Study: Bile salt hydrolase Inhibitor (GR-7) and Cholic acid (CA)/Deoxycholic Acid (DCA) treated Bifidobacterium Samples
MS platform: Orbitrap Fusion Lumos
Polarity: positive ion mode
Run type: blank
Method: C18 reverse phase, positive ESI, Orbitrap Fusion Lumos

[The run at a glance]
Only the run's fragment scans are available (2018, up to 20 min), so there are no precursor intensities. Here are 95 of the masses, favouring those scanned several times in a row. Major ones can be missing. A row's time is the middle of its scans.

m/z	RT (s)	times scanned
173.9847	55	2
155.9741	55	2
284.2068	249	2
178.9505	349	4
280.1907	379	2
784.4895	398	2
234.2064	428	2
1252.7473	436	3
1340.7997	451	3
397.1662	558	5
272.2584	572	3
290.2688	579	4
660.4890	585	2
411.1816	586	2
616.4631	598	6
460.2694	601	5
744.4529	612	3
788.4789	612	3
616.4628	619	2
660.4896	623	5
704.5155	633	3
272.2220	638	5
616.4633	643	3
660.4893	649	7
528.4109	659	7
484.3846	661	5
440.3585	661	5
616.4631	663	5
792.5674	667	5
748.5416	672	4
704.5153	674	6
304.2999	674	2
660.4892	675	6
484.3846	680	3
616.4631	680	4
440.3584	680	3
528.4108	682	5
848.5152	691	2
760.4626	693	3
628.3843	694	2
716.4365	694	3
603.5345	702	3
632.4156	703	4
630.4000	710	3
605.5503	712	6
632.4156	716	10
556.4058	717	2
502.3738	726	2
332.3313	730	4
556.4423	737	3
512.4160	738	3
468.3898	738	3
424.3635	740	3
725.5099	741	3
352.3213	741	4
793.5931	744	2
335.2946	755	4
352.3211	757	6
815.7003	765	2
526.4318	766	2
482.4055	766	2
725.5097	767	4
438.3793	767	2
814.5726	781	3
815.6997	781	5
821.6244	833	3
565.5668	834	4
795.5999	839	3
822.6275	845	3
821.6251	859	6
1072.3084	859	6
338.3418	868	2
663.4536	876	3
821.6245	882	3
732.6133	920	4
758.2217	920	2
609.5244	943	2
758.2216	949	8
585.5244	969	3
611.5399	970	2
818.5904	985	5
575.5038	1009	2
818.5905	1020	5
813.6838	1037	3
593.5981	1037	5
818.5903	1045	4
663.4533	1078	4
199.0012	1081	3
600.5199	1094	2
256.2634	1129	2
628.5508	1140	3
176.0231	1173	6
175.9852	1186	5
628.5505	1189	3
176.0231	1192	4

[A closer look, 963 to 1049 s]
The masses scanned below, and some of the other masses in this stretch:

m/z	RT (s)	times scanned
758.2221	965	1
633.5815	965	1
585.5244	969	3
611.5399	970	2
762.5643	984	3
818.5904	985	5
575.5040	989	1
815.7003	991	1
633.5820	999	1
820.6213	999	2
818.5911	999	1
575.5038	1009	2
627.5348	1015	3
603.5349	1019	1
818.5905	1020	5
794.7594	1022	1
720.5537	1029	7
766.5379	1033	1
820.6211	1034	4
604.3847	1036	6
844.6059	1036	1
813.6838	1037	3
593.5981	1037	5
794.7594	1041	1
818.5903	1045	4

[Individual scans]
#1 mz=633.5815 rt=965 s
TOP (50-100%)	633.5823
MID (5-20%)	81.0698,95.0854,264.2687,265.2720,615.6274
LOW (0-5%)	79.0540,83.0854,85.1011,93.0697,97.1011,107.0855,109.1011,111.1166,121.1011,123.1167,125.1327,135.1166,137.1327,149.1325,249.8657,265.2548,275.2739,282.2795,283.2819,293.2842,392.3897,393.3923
Fragments with one fitting formula: 149.1325 C11H17+, 137.1327 C10H17+, 135.1166 C10H15+, 125.1327 C9H17+, 123.1167 C9H15+, 121.1011 C9H13+, 111.1166 C8H15+, 109.1011 C8H13+, 107.0855 C8H11+, 97.1011 C7H13+, 95.0854 C7H11+, 93.0697 C7H9+, 85.1011 C6H13+, 83.0854 C6H11+, 81.0698 C6H9+, 79.0540 C6H7+. No formula scored well. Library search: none.

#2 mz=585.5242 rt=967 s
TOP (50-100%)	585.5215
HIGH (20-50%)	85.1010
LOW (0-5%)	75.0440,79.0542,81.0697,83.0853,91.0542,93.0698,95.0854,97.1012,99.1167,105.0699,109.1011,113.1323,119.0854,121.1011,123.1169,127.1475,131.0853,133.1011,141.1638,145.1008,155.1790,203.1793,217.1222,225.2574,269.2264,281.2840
Best formula C39H68O3 as [M+H]+; not identified further.
Peak assignments: m/z 75.0440 C3H7O2+; m/z 79.0542 C6H7+; m/z 81.0697 C6H9+; m/z 83.0853 C6H11+; m/z 85.1010 C6H13+; m/z 91.0542 C7H7+; m/z 93.0698 C7H9+; m/z 95.0854 C7H11+; m/z 97.1012 C7H13+; m/z 99.1167 C7H15+; m/z 105.0699 C8H9+; m/z 109.1011 C8H13+; m/z 113.1323 C8H17+; m/z 119.0854 C9H11+; m/z 121.1011 C9H13+; m/z 123.1169 C9H15+; m/z 127.1475 C9H19+; m/z 131.0853 C10H11+; m/z 133.1011 C10H13+; m/z 141.1638 C10H21+; m/z 145.1008 C11H13+; m/z 155.1790 C11H23+; m/z 203.1793 C15H23+; m/z 217.1222 C14H17O2+; m/z 225.2574 C16H33+; m/z 269.2264 C20H29+; m/z 281.2840 C19H37O+; m/z 585.5215 C39H69O3+ (precursor)

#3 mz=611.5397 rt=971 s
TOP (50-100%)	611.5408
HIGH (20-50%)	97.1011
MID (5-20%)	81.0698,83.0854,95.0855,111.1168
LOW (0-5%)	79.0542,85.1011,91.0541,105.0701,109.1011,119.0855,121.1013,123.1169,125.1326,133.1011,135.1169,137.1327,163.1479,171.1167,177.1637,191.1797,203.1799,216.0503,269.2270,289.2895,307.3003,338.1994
Tentative formulas, best first: C41H71O3+, score 0.84. Top candidate: [M+H]+ of C41H70O3. Under C41H71O3+: assigned product ions: 307.3003 C21H39O+, 289.2895 C21H37+, 269.2270 C20H29+, 203.1799 C15H23+, 191.1797 C14H23+, 177.1637 C13H21+, 171.1167 C13H15+, 163.1479 C12H19+, 137.1327 C10H17+, 135.1169 C10H15+, 133.1011 C10H13+, 125.1326 C9H17+, 123.1169 C9H15+, 121.1013 C9H13+, 119.0855 C9H11+, 111.1168 C8H15+, 109.1011 C8H13+, 105.0701 C8H9+, 97.1011 C7H13+, 95.0855 C7H11+, 91.0541 C7H7+, 85.1011 C6H13+, 83.0854 C6H11+, 81.0698 C6H9+, 79.0542 C6H7+. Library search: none.

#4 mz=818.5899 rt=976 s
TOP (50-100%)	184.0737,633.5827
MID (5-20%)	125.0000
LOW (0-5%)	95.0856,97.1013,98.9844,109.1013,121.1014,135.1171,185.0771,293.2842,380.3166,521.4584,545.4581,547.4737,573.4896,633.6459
Fragments are those of a phosphatidylserine. Mass fits PS 38:1, C44H84NO10P, as [M+H]+.
Peak assignments: m/z 633.5827 C41H77O4+

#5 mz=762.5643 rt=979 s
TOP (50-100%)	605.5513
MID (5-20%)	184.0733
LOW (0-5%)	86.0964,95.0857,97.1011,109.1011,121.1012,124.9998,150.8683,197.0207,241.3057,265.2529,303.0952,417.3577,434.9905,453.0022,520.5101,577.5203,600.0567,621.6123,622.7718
Likely the lipid PS O-35:1 (C41H80NO9P, [M+H]+). Estimated probability 0.77.
Peak assignments: m/z 184.0733 C5H15NO4P+; m/z 605.5513 C39H73O4+

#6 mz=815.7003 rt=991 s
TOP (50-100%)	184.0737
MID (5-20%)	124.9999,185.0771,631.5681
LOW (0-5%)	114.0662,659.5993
Fragments are those of a sphingomyelin. Mass fits SM 42:1;O2, C47H95N2O6P, as [M+H]+.
Peak assignments: m/z 124.9999 C2H6O4P+; m/z 184.0737 C5H15NO4P+

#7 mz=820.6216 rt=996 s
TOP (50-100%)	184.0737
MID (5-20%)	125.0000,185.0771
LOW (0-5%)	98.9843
Likely formula C48H86NO7P ([M+H]+, ion C48H87NO7P+). Estimated probability 0.98.
Peak assignments: m/z 125.0000 C2H6O4P+; m/z 184.0737 C5H15NO4P+

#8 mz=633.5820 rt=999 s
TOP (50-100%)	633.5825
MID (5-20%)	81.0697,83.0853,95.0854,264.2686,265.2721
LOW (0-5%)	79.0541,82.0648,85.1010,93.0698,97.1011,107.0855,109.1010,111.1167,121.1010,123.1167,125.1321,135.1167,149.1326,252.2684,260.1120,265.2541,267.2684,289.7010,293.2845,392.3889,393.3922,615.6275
Fragments with one fitting formula: 149.1326 C11H17+, 135.1167 C10H15+, 125.1321 C9H17+, 123.1167 C9H15+, 121.1010 C9H13+, 111.1167 C8H15+, 109.1010 C8H13+, 107.0855 C8H11+, 97.1011 C7H13+, 95.0854 C7H11+, 93.0698 C7H9+, 85.1010 C6H13+, 83.0853 C6H11+, 82.0648 C5H8N+, 81.0697 C6H9+, 79.0541 C6H7+. No formula scored well. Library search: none.

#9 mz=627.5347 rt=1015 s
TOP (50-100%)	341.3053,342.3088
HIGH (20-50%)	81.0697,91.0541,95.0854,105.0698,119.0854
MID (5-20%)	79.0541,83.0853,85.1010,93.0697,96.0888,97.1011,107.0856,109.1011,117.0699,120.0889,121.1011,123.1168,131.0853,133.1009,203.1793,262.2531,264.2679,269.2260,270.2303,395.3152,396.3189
Ion formula probably C41H71O4+. Estimated probability 0.52.
Peak assignments: m/z 79.0541 C6H7+; m/z 81.0697 C6H9+; m/z 83.0853 C6H11+; m/z 85.1010 C6H13+; m/z 91.0541 C7H7+; m/z 93.0697 C7H9+; m/z 95.0854 C7H11+; m/z 97.1011 C7H13+; m/z 105.0698 C8H9+; m/z 107.0856 C8H11+; m/z 109.1011 C8H13+; m/z 117.0699 C9H9+; m/z 119.0854 C9H11+; m/z 121.1011 C9H13+; m/z 123.1168 C9H15+; m/z 131.0853 C10H11+; m/z 133.1009 C10H13+; m/z 203.1793 C15H23+; m/z 269.2260 C20H29+; m/z 341.3053 C21H41O3+; m/z 395.3152 C24H43O4+

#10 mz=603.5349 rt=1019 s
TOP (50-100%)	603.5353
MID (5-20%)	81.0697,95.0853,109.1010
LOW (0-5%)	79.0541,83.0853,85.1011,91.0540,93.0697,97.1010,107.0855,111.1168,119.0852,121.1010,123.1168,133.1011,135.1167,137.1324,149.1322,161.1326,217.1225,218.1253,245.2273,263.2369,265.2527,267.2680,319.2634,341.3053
Likely formula C39H72O5 ([M+H-H2O]+, ion C39H71O4+). Estimated probability 0.87.
Peak assignments: m/z 79.0541 C6H7+; m/z 81.0697 C6H9+; m/z 83.0853 C6H11+; m/z 85.1011 C6H13+; m/z 91.0540 C7H7+; m/z 93.0697 C7H9+; m/z 95.0853 C7H11+; m/z 97.1010 C7H13+; m/z 107.0855 C8H11+; m/z 109.1010 C8H13+; m/z 111.1168 C8H15+; m/z 119.0852 C9H11+; m/z 121.1010 C9H13+; m/z 123.1168 C9H15+; m/z 133.1011 C10H13+; m/z 135.1167 C10H15+; m/z 137.1324 C10H17+; m/z 149.1322 C11H17+; m/z 161.1326 C12H17+; m/z 217.1225 C14H17O2+; m/z 263.2369 C18H31O+; m/z 265.2527 C18H33O+; m/z 267.2680 C18H35O+; m/z 319.2634 C21H35O2+; m/z 341.3053 C21H41O3+; m/z 603.5353 C39H71O4+ (precursor)

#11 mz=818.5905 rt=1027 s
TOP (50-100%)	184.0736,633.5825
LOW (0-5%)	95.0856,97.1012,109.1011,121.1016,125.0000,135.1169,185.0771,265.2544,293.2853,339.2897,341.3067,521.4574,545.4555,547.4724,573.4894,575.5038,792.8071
phosphatidylserine; PS 38:1; C44H84NO10P; [M+H]+.
Peak assignments: m/z 633.5825 C41H77O4+

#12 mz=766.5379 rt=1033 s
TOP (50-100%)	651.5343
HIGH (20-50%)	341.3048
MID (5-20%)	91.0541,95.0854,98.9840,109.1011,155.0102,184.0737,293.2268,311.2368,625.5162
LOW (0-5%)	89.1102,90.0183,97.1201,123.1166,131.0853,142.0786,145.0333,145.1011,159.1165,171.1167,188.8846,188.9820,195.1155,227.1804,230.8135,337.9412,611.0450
Ion formula probably C43H77NO8P+. Estimated probability 0.89. Class: Glycerophospholipids.
Peak assignments: m/z 91.0541 C7H7+; m/z 95.0854 C7H11+; m/z 98.9840 H4O4P+; m/z 109.1011 C8H13+; m/z 155.0102 C3H8O5P+; m/z 159.1165 C12H15+; m/z 171.1167 C13H15+; m/z 184.0737 C5H15NO4P+; m/z 293.2268 C22H29+; m/z 311.2368 C22H31O+; m/z 341.3048 C21H41O3+; m/z 651.5343 C39H74NO4P+•

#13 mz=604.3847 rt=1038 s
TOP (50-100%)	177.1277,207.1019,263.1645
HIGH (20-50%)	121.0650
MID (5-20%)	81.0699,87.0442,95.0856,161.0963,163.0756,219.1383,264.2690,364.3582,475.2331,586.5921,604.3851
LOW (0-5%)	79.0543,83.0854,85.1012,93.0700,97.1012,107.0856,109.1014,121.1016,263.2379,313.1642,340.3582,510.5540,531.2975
[M+NH4]+ of C34H50O8: Cc1cc(CCC(=O)OCCOCCOCCOC(=O)CCc2cc(C)c(O)c(C(C)(C)C)c2)cc(C(C)(C)C)c1O, or an isomer much like it. Estimated probability 0.90. Class: Benzene and substituted derivatives.
Possible structures for C34H50O8 [M+NH4]+ (probability): Cc1cc(CCC(=O)OCCOCCOCCOC(=O)CCc2cc(C)c(O)c(C(C)(C)C)c2)cc(C(C)(C)C)c1O 41%; something else 59%
Peak assignments: m/z 81.0699 C6H9+; m/z 87.0442 C4H7O2+; m/z 95.0856 C7H11+; m/z 109.1014 C8H13+; m/z 121.0650 C8H9O+; m/z 161.0963 C11H13O+; m/z 163.0756 C10H11O2+; m/z 177.1277 C12H17O+; m/z 207.1019 C12H15O3+; m/z 219.1383 C14H19O2+; m/z 263.1645 C16H23O3+; m/z 264.2690 C18H34N+; m/z 364.3582 C24H46NO+; m/z 475.2331 C26H35O8+; m/z 604.3851 C34H54NO8+ (precursor)

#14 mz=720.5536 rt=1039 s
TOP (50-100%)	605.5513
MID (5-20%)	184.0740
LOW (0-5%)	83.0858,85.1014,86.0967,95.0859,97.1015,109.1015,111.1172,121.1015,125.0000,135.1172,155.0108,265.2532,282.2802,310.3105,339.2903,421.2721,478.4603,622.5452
The ion is C39H79NO8P+. Estimated probability 1.00.
Peak assignments: m/z 184.0740 C5H15NO4P+

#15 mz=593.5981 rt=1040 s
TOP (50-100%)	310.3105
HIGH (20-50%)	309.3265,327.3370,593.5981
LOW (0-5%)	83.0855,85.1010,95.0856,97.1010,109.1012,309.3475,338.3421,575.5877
Tentatively CCCCCCCCCCCCCCCCCC(=O)NCCNC(=O)CCCCCCCCCCCCCCCCC or a related isomer (C38H76N2O2, [M+H]+). Estimated probability 0.52.
Possible structures for C38H76N2O2 [M+H]+ (probability): CCCCCCCCCCCCCCCCCC(=O)NCCNC(=O)CCCCCCCCCCCCCCCCC 44%; something else 56%
Peak assignments: m/z 309.3265 C20H41N2+; m/z 310.3105 C20H40NO+; m/z 327.3370 C20H43N2O+; m/z 593.5981 C38H77N2O2+ (precursor)

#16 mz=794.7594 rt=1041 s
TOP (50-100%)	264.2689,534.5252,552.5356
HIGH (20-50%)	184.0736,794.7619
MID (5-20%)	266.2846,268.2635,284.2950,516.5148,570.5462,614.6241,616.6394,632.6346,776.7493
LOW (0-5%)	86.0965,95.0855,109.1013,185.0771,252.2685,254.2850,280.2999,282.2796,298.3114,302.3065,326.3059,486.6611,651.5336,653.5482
Tentatively CCCCCCCCCCCCCCCC(O)C(CO)NC(=O)CC(CCCCCCCCCCCCCC)OC(=O)CCCCCCCCCCCCCC or a related isomer (C50H99NO5, [M+H]+). Estimated probability 0.59.
Peak assignments: m/z 252.2685 C17H34N+; m/z 264.2689 C18H34N+; m/z 266.2846 C18H36N+; m/z 268.2635 C17H34NO+; m/z 282.2796 C18H36NO+; m/z 284.2950 C18H38NO+; m/z 534.5252 C35H68NO2+; m/z 552.5356 C35H70NO3+; m/z 570.5462 C35H72NO4+; m/z 616.6394 C42H82NO+; m/z 632.6346 C42H82NO2+; m/z 776.7493 C50H98NO4+ (H2O lost); m/z 794.7619 C50H100NO5+ (precursor)

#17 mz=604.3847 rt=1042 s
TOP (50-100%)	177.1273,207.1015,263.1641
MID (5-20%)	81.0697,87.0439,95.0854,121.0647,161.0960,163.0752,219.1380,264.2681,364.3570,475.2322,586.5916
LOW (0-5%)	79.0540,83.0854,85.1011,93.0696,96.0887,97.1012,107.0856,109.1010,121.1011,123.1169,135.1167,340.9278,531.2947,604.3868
[M+NH4]+ of C34H50O8; probably Cc1cc(CCC(=O)OCCOCCOCCOC(=O)CCc2cc(C)c(O)c(C(C)(C)C)c2)cc(C(C)(C)C)c1O or a near isomer. Estimated probability 0.90.
Possible structures for C34H50O8 [M+NH4]+ (probability): Cc1cc(CCC(=O)OCCOCCOCCOC(=O)CCc2cc(C)c(O)c(C(C)(C)C)c2)cc(C(C)(C)C)c1O 41%; something else 59%
Peak assignments: m/z 81.0697 C6H9+; m/z 83.0854 C6H11+; m/z 87.0439 C4H7O2+; m/z 95.0854 C7H11+; m/z 121.0647 C8H9O+; m/z 161.0960 C11H13O+; m/z 163.0752 C10H11O2+; m/z 177.1273 C12H17O+; m/z 207.1015 C12H15O3+; m/z 219.1380 C14H19O2+; m/z 263.1641 C16H23O3+; m/z 264.2681 C18H34N+; m/z 364.3570 C24H46NO+; m/z 475.2322 C26H35O8+; m/z 604.3868 C34H54NO8+ (precursor)

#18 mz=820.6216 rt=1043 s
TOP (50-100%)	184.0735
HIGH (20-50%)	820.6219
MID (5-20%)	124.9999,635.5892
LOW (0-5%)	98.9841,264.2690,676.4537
[M+H]+ of PC O-40:6, C48H86NO7P (rule-based lipid annotation).
Peak assignments: m/z 124.9999 C2H6O4P+; m/z 184.0735 C5H15NO4P+; m/z 820.6219 C48H87NO7P+ (precursor)

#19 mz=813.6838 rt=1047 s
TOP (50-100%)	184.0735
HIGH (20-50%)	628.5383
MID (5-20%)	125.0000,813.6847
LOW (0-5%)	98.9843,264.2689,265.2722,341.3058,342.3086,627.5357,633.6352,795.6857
[M+H]+ of SM 42:2;O2, C47H93N2O6P (rule-based lipid annotation).
Peak assignments: m/z 125.0000 C2H6O4P+; m/z 184.0735 C5H15NO4P+; m/z 813.6847 C47H94N2O6P+ (precursor)

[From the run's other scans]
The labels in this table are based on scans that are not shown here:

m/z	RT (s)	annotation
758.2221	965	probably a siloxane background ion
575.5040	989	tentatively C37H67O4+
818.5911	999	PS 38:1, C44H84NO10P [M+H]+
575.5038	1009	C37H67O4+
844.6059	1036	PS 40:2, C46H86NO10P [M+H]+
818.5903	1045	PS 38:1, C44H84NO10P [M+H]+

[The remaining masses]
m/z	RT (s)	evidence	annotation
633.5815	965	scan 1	unknown
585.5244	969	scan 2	probably C39H68O3 [M+H]+
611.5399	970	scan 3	unknown
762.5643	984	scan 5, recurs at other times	likely PS O-35:1, C41H80NO9P [M+H]+ (perhaps background, or a peak's tail)
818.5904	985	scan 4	PS 38:1, C44H84NO10P [M+H]+
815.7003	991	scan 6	SM 42:1;O2, C47H95N2O6P [M+H]+
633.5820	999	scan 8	unknown
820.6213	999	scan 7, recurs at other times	probably C48H86NO7P [M+H]+ (perhaps background, or a peak's tail)
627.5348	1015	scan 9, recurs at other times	tentatively C41H71O4+ (perhaps background, or a peak's tail)
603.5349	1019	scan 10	probably C39H72O5 [M+H-H2O]+
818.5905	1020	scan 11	PS 38:1, C44H84NO10P [M+H]+
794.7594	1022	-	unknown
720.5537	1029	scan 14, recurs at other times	C39H79NO8P+ (perhaps background, or a peak's tail)
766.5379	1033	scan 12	tentatively C43H77NO8P+
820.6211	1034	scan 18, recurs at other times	PC O-40:6, C48H86NO7P [M+H]+ (perhaps background, or a peak's tail)
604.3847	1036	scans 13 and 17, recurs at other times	Cc1cc(CCC(=O)OCCOCCOCCOC(=O)CCc2cc(C)c(O)c(C(C)(C)C)c2)cc(C(C)(C)C)c1O or an isomer, C34H50O8 [M+NH4]+, usually a lab contaminant (perhaps background, or a peak's tail)
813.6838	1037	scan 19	SM 42:2;O2, C47H93N2O6P [M+H]+
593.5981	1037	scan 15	tentatively CCCCCCCCCCCCCCCCCC(=O)NCCNC(=O)CCCCCCCCCCCCCCCCC or an isomer, C38H76N2O2 [M+H]+, usually a lab contaminant
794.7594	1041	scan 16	tentatively CCCCCCCCCCCCCCCC(O)C(CO)NC(=O)CC(CCCCCCCCCCCCCC)OC(=O)CCCCCCCCCCCCCC or an isomer, C50H99NO5 [M+H]+